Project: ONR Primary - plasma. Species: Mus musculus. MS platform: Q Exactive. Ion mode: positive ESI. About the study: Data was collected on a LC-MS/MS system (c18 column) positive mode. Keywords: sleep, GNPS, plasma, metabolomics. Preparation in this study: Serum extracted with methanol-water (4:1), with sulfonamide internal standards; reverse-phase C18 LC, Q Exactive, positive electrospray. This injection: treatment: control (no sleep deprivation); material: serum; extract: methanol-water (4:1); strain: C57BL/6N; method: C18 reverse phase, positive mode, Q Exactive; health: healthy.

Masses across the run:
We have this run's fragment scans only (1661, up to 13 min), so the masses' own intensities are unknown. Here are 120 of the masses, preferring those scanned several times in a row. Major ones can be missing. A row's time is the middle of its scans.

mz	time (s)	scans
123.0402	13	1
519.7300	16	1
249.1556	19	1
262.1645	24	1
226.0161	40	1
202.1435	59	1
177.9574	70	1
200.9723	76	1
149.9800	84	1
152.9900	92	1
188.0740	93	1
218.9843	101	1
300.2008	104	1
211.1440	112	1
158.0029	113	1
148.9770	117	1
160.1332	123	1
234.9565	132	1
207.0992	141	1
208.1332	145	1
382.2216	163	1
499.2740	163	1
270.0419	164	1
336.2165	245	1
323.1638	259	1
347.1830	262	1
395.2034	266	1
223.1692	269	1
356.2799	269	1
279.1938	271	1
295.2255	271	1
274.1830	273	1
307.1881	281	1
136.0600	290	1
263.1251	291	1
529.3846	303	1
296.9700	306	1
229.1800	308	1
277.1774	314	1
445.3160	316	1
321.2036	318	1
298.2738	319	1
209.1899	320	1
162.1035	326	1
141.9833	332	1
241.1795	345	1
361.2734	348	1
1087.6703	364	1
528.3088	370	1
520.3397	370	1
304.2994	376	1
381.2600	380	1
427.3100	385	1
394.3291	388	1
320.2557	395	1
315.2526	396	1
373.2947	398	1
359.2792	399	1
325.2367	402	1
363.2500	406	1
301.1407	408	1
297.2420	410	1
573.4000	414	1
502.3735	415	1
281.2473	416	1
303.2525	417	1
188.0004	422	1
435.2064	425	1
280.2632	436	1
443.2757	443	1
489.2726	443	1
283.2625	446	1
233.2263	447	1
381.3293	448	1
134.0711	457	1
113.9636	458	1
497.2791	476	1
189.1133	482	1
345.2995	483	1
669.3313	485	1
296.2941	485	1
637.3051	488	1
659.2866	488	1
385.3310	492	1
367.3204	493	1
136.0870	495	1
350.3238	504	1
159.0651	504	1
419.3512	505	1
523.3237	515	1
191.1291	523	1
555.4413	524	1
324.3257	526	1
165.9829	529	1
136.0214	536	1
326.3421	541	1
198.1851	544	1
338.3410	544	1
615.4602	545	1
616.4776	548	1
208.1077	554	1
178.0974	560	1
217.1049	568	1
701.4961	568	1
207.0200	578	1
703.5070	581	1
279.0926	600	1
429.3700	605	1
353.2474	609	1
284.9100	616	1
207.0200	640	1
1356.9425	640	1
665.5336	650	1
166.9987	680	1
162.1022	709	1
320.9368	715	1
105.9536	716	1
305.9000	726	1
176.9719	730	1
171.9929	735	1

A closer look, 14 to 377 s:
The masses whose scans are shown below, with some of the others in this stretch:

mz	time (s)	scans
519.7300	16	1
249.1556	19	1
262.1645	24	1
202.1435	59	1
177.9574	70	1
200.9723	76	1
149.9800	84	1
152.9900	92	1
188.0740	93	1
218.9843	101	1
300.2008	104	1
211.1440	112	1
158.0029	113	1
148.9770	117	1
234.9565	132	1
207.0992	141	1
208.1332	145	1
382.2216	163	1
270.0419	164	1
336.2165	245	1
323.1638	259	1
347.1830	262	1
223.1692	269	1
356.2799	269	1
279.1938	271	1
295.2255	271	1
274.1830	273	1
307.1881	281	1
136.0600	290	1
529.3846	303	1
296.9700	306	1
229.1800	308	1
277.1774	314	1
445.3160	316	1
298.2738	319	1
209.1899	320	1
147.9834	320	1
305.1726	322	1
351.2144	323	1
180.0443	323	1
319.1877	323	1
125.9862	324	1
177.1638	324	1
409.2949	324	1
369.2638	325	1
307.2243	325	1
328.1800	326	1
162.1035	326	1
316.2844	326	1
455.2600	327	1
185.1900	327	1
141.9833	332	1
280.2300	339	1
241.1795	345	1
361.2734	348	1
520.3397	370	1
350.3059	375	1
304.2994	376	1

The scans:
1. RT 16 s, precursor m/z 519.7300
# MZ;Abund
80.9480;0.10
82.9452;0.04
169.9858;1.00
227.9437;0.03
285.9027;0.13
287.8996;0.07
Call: Likely inorganic or metal-containing ion. (p = 0.65)

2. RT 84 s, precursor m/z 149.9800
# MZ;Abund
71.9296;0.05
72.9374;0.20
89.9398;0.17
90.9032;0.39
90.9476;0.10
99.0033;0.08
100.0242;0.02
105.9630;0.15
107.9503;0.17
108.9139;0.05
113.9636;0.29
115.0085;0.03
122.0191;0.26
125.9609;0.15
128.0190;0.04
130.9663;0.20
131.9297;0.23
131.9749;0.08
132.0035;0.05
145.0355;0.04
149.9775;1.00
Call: Likely inorganic or metal-containing ion. (p = 0.65)

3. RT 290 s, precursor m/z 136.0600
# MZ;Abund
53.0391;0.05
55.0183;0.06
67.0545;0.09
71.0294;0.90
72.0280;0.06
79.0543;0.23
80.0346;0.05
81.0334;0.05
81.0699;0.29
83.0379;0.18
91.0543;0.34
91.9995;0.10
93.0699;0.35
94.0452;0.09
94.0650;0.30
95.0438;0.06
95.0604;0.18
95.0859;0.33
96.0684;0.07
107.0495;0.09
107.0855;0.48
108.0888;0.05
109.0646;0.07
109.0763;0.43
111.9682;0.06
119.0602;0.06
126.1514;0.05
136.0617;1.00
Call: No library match. Formula: undetermined. Small ions: 67.0545 C5H7+.

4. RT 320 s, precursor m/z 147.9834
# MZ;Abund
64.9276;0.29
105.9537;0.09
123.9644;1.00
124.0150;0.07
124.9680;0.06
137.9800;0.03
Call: Likely inorganic or metal-containing ion. (p = 0.80)

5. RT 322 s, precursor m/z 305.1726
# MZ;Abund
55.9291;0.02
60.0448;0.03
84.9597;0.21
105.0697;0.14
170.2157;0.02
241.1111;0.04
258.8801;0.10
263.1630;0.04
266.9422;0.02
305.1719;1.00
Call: Ion formula probably C16H26NaO4+. This ion alone may not settle the call.

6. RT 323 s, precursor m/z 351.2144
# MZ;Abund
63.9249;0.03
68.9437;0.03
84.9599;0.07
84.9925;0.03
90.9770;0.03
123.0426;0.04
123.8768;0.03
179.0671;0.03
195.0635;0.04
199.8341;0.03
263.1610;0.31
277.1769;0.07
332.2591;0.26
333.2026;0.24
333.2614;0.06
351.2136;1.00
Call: Ion formula probably C18H32NaO5+. This scan alone may not settle the call. (p = 0.71).
Annotated peaks: 351.2136: C18H32NaO5+ (precursor) | 333.2026: C18H30NaO4+ (loss of H2O) | 277.1769: C15H26NaO3+ (loss of C3H6O2) | 263.1610: C14H24NaO3+ (loss of C4H8O2) | 195.0635: C8H12NaO4+ | 179.0671: C8H12NaO3+ | 123.0426: C5H8NaO2+ | 84.9925: C3HO3+

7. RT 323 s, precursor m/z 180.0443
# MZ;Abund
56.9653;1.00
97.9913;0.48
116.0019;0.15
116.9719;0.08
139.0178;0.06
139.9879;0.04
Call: Probably not a sample metabolite as such: calcium adduct ion, CaC6H10N3O+. (p = 0.94)

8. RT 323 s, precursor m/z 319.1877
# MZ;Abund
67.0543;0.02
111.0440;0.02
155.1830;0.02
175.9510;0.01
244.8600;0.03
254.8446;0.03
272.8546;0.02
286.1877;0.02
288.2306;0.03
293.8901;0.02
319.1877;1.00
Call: Ion formula probably C17H28NaO4+. This ion alone may not settle the call.

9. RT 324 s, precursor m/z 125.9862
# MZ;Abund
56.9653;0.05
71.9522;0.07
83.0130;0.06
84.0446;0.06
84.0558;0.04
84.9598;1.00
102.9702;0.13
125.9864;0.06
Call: Probably not a sample metabolite as such: calcium adduct ion, CaC3H4NO2+. (p = 0.65)

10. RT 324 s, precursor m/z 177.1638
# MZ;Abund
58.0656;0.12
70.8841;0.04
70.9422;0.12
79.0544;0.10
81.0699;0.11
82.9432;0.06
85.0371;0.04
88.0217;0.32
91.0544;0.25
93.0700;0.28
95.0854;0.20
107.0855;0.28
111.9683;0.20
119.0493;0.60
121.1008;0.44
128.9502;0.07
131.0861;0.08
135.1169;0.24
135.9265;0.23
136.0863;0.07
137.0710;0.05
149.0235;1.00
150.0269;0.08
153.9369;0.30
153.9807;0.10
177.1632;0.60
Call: Ion formula probably C13H21+.

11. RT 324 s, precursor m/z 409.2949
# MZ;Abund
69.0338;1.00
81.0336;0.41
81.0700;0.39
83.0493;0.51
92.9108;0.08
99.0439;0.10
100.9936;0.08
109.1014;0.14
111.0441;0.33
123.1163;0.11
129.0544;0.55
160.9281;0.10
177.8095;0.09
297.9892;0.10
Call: Ion formula probably C24H41O5+. This scan alone may not settle the call. (p = 0.80).
Annotated peaks: 129.0544: C6H9O3+ | 123.1163: C9H15+ | 111.0441: C6H7O2+ | 109.1014: C8H13+ | 99.0439: C5H7O2+ | 83.0493: C5H7O+ | 81.0700: C6H9+ | 81.0336: C5H5O+ | 69.0338: C4H5O+

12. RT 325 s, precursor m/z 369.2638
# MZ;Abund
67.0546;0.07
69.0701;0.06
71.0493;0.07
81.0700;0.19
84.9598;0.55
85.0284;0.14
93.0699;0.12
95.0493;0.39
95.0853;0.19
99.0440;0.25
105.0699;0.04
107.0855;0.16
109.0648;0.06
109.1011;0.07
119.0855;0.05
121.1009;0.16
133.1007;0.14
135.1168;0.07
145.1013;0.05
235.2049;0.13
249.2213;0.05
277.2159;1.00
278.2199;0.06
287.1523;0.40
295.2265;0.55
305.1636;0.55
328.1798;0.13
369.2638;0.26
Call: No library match. Formula: undetermined. Small ions: 145.1013 C11H13+, 135.1168 C10H15+, 133.1007 C10H13+, 121.1009 C9H13+, 119.0855 C9H11+, 109.1011 C8H13+, 109.0648 C7H9O+, 107.0855 C8H11+, 99.0440 C5H7O2+, 95.0853 C7H11+, 95.0493 C6H7O+, 93.0699 C7H9+, 85.0284 C4H5O2+, 81.0700 C6H9+, 71.0493 C4H7O+, 69.0701 C5H9+, 67.0546 C5H7+.

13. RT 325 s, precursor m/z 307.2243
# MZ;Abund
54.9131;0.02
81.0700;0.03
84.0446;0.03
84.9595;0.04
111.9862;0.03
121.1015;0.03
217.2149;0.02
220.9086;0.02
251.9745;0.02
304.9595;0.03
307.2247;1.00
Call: Ion formula probably C17H32NaO3+. This scan alone may not settle the call.

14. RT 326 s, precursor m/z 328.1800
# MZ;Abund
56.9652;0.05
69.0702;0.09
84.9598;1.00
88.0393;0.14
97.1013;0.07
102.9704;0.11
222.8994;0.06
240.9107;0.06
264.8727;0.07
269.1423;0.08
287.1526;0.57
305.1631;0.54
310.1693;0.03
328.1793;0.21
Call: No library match. Formula: undetermined. Small ions: 97.1013 C7H13+, 88.0393 C3H6NO2+, 69.0702 C5H9+.

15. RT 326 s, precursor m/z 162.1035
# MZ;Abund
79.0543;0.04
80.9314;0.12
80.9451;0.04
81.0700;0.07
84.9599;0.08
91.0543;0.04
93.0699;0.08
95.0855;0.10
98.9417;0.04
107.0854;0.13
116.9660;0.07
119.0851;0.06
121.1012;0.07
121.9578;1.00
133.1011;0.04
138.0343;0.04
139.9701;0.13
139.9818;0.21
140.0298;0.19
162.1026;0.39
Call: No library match. Formula: undetermined. Small ions: 121.1012 C9H13+, 119.0851 C9H11+, 107.0854 C8H11+, 95.0855 C7H11+, 93.0699 C7H9+, 81.0700 C6H9+.

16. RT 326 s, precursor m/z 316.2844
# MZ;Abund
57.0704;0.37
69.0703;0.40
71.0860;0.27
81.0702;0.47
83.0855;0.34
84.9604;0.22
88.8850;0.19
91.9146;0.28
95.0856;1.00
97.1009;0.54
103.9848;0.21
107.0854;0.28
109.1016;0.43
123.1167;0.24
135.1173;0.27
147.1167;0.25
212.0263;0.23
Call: Ion C18H38NO3+, likely [M+NH4]+ of C18H34O3; structure open. (p = 0.88). Likely class: Fatty Acyls.
Annotated peaks: 147.1167: C11H15+ | 135.1173: C10H15+ | 123.1167: C9H15+ | 109.1016: C8H13+ | 107.0854: C8H11+ | 97.1009: C7H13+ | 95.0856: C7H11+ | 83.0855: C6H11+ | 81.0702: C6H9+ | 71.0860: C5H11+ | 69.0703: C5H9+ | 57.0704: C4H9+

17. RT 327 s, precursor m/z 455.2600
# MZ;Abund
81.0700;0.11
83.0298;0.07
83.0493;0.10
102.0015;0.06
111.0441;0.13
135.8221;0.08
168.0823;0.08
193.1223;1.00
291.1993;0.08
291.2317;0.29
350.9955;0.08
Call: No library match. Formula: undetermined. Small ions: 111.0441 C6H7O2+, 83.0493 C5H7O+, 81.0700 C6H9+.

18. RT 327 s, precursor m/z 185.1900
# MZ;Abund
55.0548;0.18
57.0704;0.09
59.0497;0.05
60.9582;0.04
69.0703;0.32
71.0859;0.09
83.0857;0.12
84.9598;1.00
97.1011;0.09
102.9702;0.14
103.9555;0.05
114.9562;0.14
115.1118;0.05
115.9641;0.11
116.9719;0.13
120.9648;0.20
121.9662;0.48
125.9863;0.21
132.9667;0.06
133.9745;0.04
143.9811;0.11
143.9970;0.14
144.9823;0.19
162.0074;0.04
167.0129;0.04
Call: Ion formula probably C12H25O+. Much of the strong signal is not assigned to this ion.

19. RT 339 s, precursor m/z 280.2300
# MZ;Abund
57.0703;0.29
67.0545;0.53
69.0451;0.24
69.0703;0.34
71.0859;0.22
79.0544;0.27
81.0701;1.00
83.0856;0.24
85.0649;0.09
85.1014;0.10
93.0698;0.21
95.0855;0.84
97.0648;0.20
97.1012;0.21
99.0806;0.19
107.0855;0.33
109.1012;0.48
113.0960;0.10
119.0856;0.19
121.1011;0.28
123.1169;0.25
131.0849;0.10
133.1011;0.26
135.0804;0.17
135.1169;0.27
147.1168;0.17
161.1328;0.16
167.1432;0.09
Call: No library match. Formula: undetermined. Small ions: 79.0544 C6H7+, 71.0859 C5H11+, 69.0703 C5H9+, 69.0451 C3H5N2+, 67.0545 C5H7+, 57.0703 C4H9+.

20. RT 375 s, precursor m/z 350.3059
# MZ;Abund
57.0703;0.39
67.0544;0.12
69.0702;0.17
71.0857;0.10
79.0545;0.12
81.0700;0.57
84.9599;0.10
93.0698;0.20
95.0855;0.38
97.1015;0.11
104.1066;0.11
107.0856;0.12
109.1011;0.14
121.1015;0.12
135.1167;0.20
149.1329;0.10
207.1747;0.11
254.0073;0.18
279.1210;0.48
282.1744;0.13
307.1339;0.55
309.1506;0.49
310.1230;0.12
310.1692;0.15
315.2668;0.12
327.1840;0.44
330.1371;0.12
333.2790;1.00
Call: Ion formula probably C22H40NO2+. (p = 0.60).
Annotated peaks: 333.2790: C22H37O2+ (loss of NH3) | 207.1747: C14H23O+ | 149.1329: C11H17+ | 135.1167: C10H15+ | 121.1015: C9H13+ | 109.1011: C8H13+ | 107.0856: C8H11+ | 104.1066: C5H14NO+ | 97.1015: C7H13+ | 95.0855: C7H11+ | 93.0698: C7H9+ | 81.0700: C6H9+ | 79.0545: C6H7+ | 71.0857: C5H11+ | 69.0702: C5H9+ | 67.0544: C5H7+ | 57.0703: C4H9+

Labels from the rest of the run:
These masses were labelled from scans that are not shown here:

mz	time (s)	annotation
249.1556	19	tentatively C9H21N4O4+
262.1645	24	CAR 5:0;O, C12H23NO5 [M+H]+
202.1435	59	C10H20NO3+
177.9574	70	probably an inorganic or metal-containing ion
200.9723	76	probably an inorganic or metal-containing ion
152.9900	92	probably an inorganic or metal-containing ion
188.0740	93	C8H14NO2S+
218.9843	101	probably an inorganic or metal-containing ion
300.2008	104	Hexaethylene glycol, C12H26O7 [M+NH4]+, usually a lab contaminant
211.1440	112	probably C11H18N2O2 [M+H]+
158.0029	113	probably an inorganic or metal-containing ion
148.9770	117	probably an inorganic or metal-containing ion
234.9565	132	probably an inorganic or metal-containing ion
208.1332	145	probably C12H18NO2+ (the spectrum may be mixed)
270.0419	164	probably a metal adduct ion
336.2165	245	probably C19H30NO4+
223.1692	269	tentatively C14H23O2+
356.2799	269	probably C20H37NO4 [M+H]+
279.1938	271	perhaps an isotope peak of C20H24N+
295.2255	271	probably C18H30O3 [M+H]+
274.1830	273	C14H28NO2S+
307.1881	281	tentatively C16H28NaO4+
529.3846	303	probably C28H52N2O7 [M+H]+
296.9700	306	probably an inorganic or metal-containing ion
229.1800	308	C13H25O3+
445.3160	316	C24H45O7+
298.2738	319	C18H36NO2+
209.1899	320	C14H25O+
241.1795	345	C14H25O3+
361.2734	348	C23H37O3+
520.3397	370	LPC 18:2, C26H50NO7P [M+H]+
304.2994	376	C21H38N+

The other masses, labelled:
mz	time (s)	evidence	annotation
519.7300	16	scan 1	probably an inorganic or metal-containing ion
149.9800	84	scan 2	probably an inorganic or metal-containing ion
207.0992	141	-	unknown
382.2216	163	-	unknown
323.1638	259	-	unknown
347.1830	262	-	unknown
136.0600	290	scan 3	unknown
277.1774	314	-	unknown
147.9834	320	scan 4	probably an inorganic or metal-containing ion
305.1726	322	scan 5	tentatively C16H26NaO4+
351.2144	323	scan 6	tentatively C18H32NaO5+
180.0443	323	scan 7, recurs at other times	probably a calcium adduct ion (perhaps background, or a peak's tail)
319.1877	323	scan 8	tentatively C17H28NaO4+
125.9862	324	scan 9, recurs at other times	probably a calcium adduct ion (perhaps background, or a peak's tail)
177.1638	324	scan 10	tentatively C13H21+
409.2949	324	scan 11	tentatively C24H41O5+
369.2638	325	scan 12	unknown
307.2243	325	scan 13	tentatively C17H32NaO3+
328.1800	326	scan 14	unknown
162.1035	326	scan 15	unknown
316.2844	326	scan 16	probably C18H34O3 [M+NH4]+
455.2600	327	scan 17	unknown
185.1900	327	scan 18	tentatively C12H25O+ (the spectrum may be mixed)
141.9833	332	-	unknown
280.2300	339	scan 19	unknown
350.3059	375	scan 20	tentatively C22H40NO2+